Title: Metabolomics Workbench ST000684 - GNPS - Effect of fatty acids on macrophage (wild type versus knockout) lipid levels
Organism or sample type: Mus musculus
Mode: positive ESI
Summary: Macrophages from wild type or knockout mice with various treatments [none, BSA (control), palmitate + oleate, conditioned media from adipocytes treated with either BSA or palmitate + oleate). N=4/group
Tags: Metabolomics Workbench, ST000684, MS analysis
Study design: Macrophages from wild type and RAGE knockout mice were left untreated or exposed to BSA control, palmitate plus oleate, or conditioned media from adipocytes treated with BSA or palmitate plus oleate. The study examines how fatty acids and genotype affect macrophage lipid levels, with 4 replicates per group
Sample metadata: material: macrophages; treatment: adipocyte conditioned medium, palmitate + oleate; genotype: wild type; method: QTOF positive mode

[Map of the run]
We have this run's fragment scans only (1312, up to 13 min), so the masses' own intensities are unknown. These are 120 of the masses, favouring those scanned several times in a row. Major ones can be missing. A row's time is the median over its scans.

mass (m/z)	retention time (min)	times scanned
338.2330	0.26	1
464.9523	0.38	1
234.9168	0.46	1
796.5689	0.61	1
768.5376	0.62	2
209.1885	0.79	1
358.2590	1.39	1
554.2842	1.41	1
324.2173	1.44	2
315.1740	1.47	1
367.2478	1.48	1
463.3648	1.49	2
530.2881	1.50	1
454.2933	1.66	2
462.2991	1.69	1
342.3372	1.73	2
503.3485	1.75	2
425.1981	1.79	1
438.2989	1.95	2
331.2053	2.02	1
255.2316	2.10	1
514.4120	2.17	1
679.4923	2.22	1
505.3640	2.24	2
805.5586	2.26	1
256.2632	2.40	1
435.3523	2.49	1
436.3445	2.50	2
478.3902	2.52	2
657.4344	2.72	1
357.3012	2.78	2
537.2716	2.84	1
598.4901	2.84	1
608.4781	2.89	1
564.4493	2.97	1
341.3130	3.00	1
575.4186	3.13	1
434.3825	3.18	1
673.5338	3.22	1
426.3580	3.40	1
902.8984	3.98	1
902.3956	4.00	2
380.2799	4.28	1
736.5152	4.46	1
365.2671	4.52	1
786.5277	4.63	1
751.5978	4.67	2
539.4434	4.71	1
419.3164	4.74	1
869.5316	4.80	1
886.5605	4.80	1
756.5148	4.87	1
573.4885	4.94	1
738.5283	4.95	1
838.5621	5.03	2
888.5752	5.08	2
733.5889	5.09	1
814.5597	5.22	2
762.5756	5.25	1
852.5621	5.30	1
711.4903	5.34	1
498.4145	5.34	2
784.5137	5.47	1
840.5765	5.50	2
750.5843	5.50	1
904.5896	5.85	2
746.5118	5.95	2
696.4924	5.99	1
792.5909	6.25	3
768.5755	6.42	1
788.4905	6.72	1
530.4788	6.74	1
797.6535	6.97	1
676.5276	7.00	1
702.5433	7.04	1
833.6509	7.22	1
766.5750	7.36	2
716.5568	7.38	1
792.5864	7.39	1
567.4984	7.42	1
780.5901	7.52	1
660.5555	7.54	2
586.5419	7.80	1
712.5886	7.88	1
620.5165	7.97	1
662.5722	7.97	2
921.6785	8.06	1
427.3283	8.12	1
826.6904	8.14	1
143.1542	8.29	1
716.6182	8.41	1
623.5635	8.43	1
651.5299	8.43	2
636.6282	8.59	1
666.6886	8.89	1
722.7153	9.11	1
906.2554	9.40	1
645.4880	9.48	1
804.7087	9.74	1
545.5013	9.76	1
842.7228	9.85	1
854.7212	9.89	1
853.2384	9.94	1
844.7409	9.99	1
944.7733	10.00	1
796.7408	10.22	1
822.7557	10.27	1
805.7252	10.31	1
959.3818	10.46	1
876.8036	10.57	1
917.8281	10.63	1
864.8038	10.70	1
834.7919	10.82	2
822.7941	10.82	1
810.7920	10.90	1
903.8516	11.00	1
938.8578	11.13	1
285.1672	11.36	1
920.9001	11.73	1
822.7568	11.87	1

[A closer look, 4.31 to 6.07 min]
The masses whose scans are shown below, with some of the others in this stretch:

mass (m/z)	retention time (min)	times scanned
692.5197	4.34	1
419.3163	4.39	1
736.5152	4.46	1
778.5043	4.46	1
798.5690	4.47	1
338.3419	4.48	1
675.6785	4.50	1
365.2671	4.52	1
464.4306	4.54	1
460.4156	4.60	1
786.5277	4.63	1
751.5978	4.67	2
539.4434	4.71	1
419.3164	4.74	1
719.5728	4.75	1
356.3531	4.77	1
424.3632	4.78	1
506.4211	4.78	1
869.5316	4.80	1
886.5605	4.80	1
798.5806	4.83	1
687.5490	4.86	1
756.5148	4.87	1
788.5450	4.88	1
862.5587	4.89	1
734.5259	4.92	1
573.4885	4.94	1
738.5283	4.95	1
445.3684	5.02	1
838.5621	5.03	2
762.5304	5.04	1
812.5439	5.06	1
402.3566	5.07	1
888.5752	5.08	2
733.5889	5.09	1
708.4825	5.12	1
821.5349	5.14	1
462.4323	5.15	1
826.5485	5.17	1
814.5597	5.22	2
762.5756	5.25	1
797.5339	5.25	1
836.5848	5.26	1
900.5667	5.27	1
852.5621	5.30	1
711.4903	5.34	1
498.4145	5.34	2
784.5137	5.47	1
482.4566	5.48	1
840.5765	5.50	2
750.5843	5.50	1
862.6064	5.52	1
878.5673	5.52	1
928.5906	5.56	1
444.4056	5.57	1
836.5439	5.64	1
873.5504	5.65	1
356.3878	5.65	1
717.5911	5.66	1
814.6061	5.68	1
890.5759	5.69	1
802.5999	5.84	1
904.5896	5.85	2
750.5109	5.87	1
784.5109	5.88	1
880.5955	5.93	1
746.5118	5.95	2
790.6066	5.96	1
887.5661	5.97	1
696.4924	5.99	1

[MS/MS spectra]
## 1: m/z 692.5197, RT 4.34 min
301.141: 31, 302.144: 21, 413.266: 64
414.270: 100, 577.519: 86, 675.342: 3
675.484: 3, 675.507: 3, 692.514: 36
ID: Best ion formula, uncertain: C37H75NO8P+. Estimated probability 0.82.
Peak assignments: 301.141 C11H26O7P+ | 413.266 C19H42O7P+ | 692.514 precursor

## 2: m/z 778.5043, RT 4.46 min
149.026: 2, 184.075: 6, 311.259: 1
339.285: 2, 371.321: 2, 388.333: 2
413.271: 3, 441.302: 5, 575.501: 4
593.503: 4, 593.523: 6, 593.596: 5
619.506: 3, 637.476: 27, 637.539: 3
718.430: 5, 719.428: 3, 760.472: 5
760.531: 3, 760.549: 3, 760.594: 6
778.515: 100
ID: Best ion formula, uncertain: C43H73NO9P+. Estimated probability 0.76. Likely class: Glycerophospholipids.
Peak assignments: 184.075 C12H10NO+ | 311.259 C19H35O3+ | 441.302 C28H41O4+ | 575.501 C37H67O4+ | 593.503 C37H70O3P+ | 619.506 C42H67O3+ | 719.428 C40H64O9P+ (loss of C3H9N) | 760.472 C43H69O9P+•

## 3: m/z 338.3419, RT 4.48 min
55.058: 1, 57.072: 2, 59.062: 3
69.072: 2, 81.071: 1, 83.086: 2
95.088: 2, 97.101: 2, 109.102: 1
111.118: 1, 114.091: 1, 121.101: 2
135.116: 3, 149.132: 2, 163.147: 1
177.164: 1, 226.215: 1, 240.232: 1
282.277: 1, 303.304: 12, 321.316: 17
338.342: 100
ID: The ion is C22H44NO+. Estimated probability 1.00. Likely class: Fatty Acyls.
Peak assignments: 83.086 C6H11+ | 97.101 C7H13+ | 109.102 C8H13+ | 111.118 C8H15+ | 114.091 C6H12NO+ | 121.101 C9H13+ | 135.116 C10H15+ | 149.132 C11H17+ | 163.147 C12H19+ | 177.164 C13H21+ | 226.215 C14H28NO+ | 240.232 C15H30NO+ (loss of C7H14) | 282.277 C18H36NO+ (loss of C4H8) | 303.304 C22H39+ (loss of H2O + NH3) | 321.316 C22H41O+ (loss of NH3) | 338.342 precursor

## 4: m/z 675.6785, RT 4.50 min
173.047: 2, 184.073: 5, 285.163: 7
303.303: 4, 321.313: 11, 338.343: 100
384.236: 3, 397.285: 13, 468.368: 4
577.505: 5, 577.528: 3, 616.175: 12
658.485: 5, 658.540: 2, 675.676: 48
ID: Likely the lipid FA 22:1 amide (C22H43NO, [2M+H]+). This ion alone may not settle the call. Estimated probability 0.73.
Peak assignments: 321.313 C22H41O+ | 338.343 C22H44NO+ | 675.676 precursor

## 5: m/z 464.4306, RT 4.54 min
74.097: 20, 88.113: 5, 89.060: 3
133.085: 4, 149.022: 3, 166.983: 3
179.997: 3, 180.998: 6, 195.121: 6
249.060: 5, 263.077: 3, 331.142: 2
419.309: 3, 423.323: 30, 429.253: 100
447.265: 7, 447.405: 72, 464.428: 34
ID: Precursor loses NH3 to 447.405. Low-mass fragments fit 88.113 C5H14N+, 74.097 C4H12N+.

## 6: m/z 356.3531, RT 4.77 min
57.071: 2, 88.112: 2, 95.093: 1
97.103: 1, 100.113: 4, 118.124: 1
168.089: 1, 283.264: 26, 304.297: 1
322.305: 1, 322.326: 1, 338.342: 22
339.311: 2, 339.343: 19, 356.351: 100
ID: The ion is C22H46NO2+. Estimated probability 0.99.
Structure candidates for C22H45NO2 [M+H]+, most likely first: 2-(diethylamino)ethyl hexadecanoate, CCCCCCCCCCCCCCCC(=O)OCCN(CC)CC, p=10% | none of these, p=90%
Peak assignments: 57.071 C4H9+ | 88.112 C5H14N+ | 100.113 C6H14N+ | 118.124 C6H16NO+ | 283.264 C18H35O2+ (loss of C4H11N) | 338.342 C22H44NO+ (loss of H2O) | 356.351 precursor

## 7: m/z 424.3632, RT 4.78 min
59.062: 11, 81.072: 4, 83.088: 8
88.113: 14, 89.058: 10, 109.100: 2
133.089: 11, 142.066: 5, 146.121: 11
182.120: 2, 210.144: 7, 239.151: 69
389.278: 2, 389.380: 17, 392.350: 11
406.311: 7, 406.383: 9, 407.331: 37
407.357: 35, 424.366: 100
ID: Best ion formula, uncertain: C22H50NO6+.

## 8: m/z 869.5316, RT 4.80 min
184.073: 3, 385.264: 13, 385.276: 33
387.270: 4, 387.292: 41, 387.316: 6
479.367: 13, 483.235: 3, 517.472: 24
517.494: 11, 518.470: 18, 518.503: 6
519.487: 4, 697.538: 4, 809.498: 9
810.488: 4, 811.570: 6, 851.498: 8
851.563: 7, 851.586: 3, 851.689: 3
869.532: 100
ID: Best ion formula, uncertain: C50H78O10P+.

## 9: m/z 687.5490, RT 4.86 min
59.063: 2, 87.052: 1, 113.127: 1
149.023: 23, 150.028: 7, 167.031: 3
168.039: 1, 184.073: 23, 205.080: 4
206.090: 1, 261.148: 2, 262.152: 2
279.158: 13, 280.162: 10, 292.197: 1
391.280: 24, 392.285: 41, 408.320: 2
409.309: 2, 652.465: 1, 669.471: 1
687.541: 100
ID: Best ion formula, uncertain: C38H76N2O6P+. A better scan would help confirm this.

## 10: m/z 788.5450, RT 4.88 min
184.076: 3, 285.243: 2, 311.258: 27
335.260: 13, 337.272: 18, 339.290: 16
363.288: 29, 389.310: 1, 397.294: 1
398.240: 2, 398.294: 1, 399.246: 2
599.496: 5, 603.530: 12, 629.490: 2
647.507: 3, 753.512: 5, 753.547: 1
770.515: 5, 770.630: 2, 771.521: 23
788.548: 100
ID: [M+H]+ of PS 36:2, C42H78NO10P (rule-based lipid annotation).
Peak assignments: 285.243 C17H33O3+ | 311.258 C19H35O3+ | 337.272 C21H37O3+ | 339.290 C21H39O3+ | 363.288 C23H39O3+ | 629.490 C36H70O6P+ | 771.521 C42H76O10P+ (loss of NH3) | 788.548 precursor

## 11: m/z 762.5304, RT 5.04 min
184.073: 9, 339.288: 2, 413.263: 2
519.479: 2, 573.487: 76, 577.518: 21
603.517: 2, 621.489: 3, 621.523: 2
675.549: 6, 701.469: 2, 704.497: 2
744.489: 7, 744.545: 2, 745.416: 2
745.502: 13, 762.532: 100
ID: [M+NH4]+ of PG 34:3, C40H73O10P (rule-based lipid annotation).
Peak assignments: 573.487 C37H65O4+ | 577.518 C37H69O4+ | 745.502 C40H74O10P+ (loss of NH3) | 762.532 precursor

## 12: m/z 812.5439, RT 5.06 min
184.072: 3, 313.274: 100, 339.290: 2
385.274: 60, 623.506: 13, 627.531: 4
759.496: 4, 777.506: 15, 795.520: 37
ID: The ion is C44H79NO10P+. Estimated probability 0.99. Likely class: Glycerophospholipids.
Peak assignments: 313.274 C19H37O3+ | 385.274 C25H37O3+ | 777.506 C44H74O9P+ (loss of H2O + NH3) | 795.520 C44H76O10P+ (loss of NH3)

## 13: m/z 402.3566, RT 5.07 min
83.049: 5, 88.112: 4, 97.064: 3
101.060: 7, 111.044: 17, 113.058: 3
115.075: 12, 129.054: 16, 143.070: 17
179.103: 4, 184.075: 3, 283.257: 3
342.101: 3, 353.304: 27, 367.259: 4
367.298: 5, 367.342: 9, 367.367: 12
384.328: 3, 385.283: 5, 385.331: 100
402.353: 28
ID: Likely formula C23H44O4 ([M+NH4]+, ion C23H48NO4+). Estimated probability 0.91.
Structure candidates for C23H44O4 [M+NH4]+, most likely first: 6-O-hexadecyl 1-O-methyl hexanedioate, CCCCCCCCCCCCCCCCOC(=O)CCCCC(=O)OC, p=21% | 22-methoxy-22-oxodocosanoic acid, COC(=O)CCCCCCCCCCCCCCCCCCCCC(=O)O, p=13% | 7-hexadecoxy-7-oxoheptanoic acid, CCCCCCCCCCCCCCCCOC(=O)CCCCCC(=O)O, p=6% | none of these, p=60%
Peak assignments: 83.049 C5H7O+ | 101.060 C5H9O2+ | 111.044 C6H7O2+ | 115.075 C6H11O2+ | 129.054 C6H9O3+ | 143.070 C7H11O3+ | 353.304 C22H41O3+ | 385.331 C23H45O4+ (loss of NH3) | 402.353 precursor

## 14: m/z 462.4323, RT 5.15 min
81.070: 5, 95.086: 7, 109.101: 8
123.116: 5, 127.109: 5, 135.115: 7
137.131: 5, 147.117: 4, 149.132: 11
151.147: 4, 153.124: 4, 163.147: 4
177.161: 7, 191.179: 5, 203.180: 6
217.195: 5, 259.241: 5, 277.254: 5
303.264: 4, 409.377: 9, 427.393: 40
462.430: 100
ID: The ion is C30H56NO2+. Estimated probability 0.97.
Peak assignments: 81.070 C6H9+ | 95.086 C7H11+ | 109.101 C8H13+ | 123.116 C9H15+ | 147.117 C11H15+ | 149.132 C11H17+ | 163.147 C12H19+ | 191.179 C14H23+ | 203.180 C15H23+ | 217.195 C16H25+ | 259.241 C19H31+ | 277.254 C19H33O+ | 427.393 C30H51O+ (loss of H2O + NH3) | 462.430 precursor

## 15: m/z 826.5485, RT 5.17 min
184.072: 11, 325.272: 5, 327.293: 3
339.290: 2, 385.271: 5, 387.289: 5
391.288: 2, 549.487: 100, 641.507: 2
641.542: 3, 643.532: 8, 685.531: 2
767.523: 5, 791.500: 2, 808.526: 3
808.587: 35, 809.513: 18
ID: phosphatidylinositol; PI 32:1; C41H77O13P; [M+NH4]+.
Peak assignments: 325.272 C20H37O3+ | 387.289 C25H39O3+ | 549.487 C35H65O4+ | 809.513 C41H78O13P+ (loss of NH3)

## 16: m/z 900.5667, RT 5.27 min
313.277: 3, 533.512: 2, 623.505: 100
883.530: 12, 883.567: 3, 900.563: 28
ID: Likely formula C47H79O13P ([M+NH4]+, ion C47H83NO13P+). Estimated probability 0.99.
Peak assignments: 883.530 C47H80O13P+ (loss of NH3) | 900.563 precursor

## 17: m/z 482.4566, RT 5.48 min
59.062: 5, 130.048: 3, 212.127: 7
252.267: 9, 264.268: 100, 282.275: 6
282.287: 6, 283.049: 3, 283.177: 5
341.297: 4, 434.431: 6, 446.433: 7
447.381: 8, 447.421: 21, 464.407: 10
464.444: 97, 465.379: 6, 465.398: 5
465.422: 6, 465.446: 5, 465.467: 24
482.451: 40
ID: Tentatively the lipid Cer 30:1;O2 (C30H59NO3, [M+H]+). A better scan would help confirm this. Estimated probability 0.55.
Peak assignments: 252.267 C17H34N+ | 264.268 C18H34N+ | 446.433 C30H56NO+ (loss of 2 H2O) | 447.421 C30H55O2+ (loss of H2O + NH3) | 464.444 C30H58NO2+ (loss of H2O) | 482.451 precursor

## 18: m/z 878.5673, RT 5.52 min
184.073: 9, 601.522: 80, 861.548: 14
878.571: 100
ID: Best ion formula, uncertain: C45H83NO13P+. What was isolated is the M+2 isotope of that ion. Estimated probability 0.54.

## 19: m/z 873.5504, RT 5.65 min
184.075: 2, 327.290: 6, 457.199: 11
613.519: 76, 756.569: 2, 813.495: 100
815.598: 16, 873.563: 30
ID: Likely formula C46H81O13P ([M+H]+, ion C46H82O13P+). Estimated probability 0.86. Likely class: Glycerophospholipids. A better scan would help confirm this.
Peak assignments: 327.290 C20H39O3+ | 613.519 C40H69O4+ | 813.495 C43H74O12P+ (loss of C3H8O)

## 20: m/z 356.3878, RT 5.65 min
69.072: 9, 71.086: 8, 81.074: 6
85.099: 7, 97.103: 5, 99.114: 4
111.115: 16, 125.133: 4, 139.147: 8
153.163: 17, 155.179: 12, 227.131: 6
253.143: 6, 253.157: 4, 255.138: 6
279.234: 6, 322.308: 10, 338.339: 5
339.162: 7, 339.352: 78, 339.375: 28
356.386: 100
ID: Best ion formula, uncertain: C23H50NO+. A better scan would help confirm this.

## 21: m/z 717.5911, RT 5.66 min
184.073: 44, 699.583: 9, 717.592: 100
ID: [M+H]+ of SM 35:1;O2, C40H81N2O6P. Estimated probability 0.98.
Peak assignments: 184.073 C5H15NO4P+ | 699.583 C40H80N2O5P+ (loss of H2O) | 717.592 precursor

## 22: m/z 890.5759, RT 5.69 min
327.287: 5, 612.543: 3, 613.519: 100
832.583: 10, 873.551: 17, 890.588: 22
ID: Elutes with scan 19, and the two masses fit one molecule, C46H81O13P, as [M+H]+ there and [M+NH4]+ here. Fragments are those of a phosphatidylinositol. Mass fits PI 37:4, C46H81O13P, as [M+NH4]+.
Peak assignments: 327.287 C20H39O3+ | 613.519 C40H69O4+ | 873.551 C46H82O13P+ (loss of NH3)

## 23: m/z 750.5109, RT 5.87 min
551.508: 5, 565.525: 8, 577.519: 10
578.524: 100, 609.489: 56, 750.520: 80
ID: Fragments are those of a phosphatidylethanolamine. Mass fits PE 37:6, C42H72NO8P, as [M+H]+.
Peak assignments: 577.519 C37H69O4+ | 609.489 C40H65O4+

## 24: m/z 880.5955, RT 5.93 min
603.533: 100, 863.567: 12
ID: Level 3: PI 36:2 | C45H83O13P | [M+NH4]+.
Peak assignments: 603.533 C39H71O4+ | 863.567 C45H84O13P+ (loss of NH3)

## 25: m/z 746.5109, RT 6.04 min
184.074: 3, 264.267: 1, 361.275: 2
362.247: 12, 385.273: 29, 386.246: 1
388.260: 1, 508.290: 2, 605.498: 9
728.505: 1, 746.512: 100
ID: The ion is C43H73NO7P+. Estimated probability 0.97.
Peak assignments: 184.074 C5H15NO4P+ | 361.275 C23H37O3+ | 728.505 C43H71NO6P+ (loss of H2O) | 746.512 precursor

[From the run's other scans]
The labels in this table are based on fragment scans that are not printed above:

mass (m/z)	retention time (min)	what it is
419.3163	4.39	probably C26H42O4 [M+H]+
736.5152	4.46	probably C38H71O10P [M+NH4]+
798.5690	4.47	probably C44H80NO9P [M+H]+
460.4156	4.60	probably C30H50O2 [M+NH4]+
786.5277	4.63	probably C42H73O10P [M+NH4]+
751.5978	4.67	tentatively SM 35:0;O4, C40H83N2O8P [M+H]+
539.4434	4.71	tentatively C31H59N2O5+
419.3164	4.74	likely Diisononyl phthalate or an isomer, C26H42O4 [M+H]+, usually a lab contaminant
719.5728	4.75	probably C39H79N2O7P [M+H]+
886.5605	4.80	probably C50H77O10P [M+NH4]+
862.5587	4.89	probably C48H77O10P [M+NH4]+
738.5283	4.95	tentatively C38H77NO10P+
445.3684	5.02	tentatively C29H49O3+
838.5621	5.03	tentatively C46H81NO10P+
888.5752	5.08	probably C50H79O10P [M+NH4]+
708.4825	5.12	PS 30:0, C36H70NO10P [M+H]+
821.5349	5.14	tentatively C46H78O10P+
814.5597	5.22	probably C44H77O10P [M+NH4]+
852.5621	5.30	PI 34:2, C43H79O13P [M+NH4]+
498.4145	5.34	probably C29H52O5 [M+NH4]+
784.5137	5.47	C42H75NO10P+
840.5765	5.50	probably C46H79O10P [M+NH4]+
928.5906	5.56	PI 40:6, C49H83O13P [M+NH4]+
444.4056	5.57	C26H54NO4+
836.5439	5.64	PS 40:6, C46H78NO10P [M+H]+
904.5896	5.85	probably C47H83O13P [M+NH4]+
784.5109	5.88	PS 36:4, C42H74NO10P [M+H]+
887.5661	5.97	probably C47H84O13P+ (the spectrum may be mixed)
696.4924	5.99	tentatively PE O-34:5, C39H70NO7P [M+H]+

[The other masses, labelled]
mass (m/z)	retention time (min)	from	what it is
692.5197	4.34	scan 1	tentatively C37H75NO8P+
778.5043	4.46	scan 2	tentatively C43H73NO9P+
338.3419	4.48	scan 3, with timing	probably [M+H]+ of the molecule that gives 675.6785 (likely FA 22:1 amide), usually a lab contaminant
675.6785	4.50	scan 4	likely FA 22:1 amide, C22H43NO [2M+H]+, usually a lab contaminant
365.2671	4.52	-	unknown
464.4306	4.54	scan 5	unknown
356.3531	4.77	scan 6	C22H46NO2+
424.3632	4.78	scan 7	tentatively C22H50NO6+
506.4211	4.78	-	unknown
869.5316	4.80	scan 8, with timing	probably [M+H]+ of the molecule that gives 886.5605 (C50H77O10P)
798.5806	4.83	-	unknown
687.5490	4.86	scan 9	tentatively C38H76N2O6P+
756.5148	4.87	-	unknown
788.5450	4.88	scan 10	PS 36:2, C42H78NO10P [M+H]+
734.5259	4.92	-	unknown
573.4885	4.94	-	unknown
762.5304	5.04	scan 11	PG 34:3 or its isomer BMP, C40H73O10P [M+NH4]+
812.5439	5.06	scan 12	C44H79NO10P+
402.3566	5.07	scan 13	probably C23H44O4 [M+NH4]+
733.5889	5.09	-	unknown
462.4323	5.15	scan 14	C30H56NO2+
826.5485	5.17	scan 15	PI 32:1, C41H77O13P [M+NH4]+
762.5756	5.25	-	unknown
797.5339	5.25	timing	probably [M+H]+ of the molecule that gives 814.5597 (C44H77O10P)
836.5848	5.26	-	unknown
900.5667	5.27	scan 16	probably C47H79O13P [M+NH4]+
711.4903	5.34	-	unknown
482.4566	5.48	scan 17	tentatively Cer 30:1;O2, C30H59NO3 [M+H]+
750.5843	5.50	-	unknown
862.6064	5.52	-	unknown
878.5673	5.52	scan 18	perhaps an isotope peak of C45H83NO13P+
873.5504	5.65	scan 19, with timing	probably [M+H]+ of the molecule that gives 890.5759 (PI 37:4)
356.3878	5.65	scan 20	tentatively C23H50NO+
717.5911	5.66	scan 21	SM 35:1;O2, C40H81N2O6P [M+H]+
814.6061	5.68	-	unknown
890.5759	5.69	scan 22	PI 37:4, C46H81O13P [M+NH4]+
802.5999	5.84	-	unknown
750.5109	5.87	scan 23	PE 37:6, C42H72NO8P [M+H]+
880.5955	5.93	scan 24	PI 36:2, C45H83O13P [M+NH4]+
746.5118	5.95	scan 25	C43H73NO7P+
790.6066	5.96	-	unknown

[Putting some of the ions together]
- At 4.50 min, 2 masses probably come from one molecule, likely FA 22:1 amide (C22H43NO), usually a lab contaminant: 675.6785 [2M+H]+ and 338.3419 [M+H]+.
- At 4.80 min, 2 masses probably come from one molecule, C50H77O10P: 886.5605 [M+NH4]+ and 869.5316 [M+H]+.
- At 5.22 min, 2 masses probably come from one molecule, C44H77O10P: 814.5597 [M+NH4]+ and 797.5339 [M+H]+.
- At 5.69 min, 2 masses probably come from one molecule, PI 37:4 (C46H81O13P): 890.5759 [M+NH4]+ and 873.5504 [M+H]+.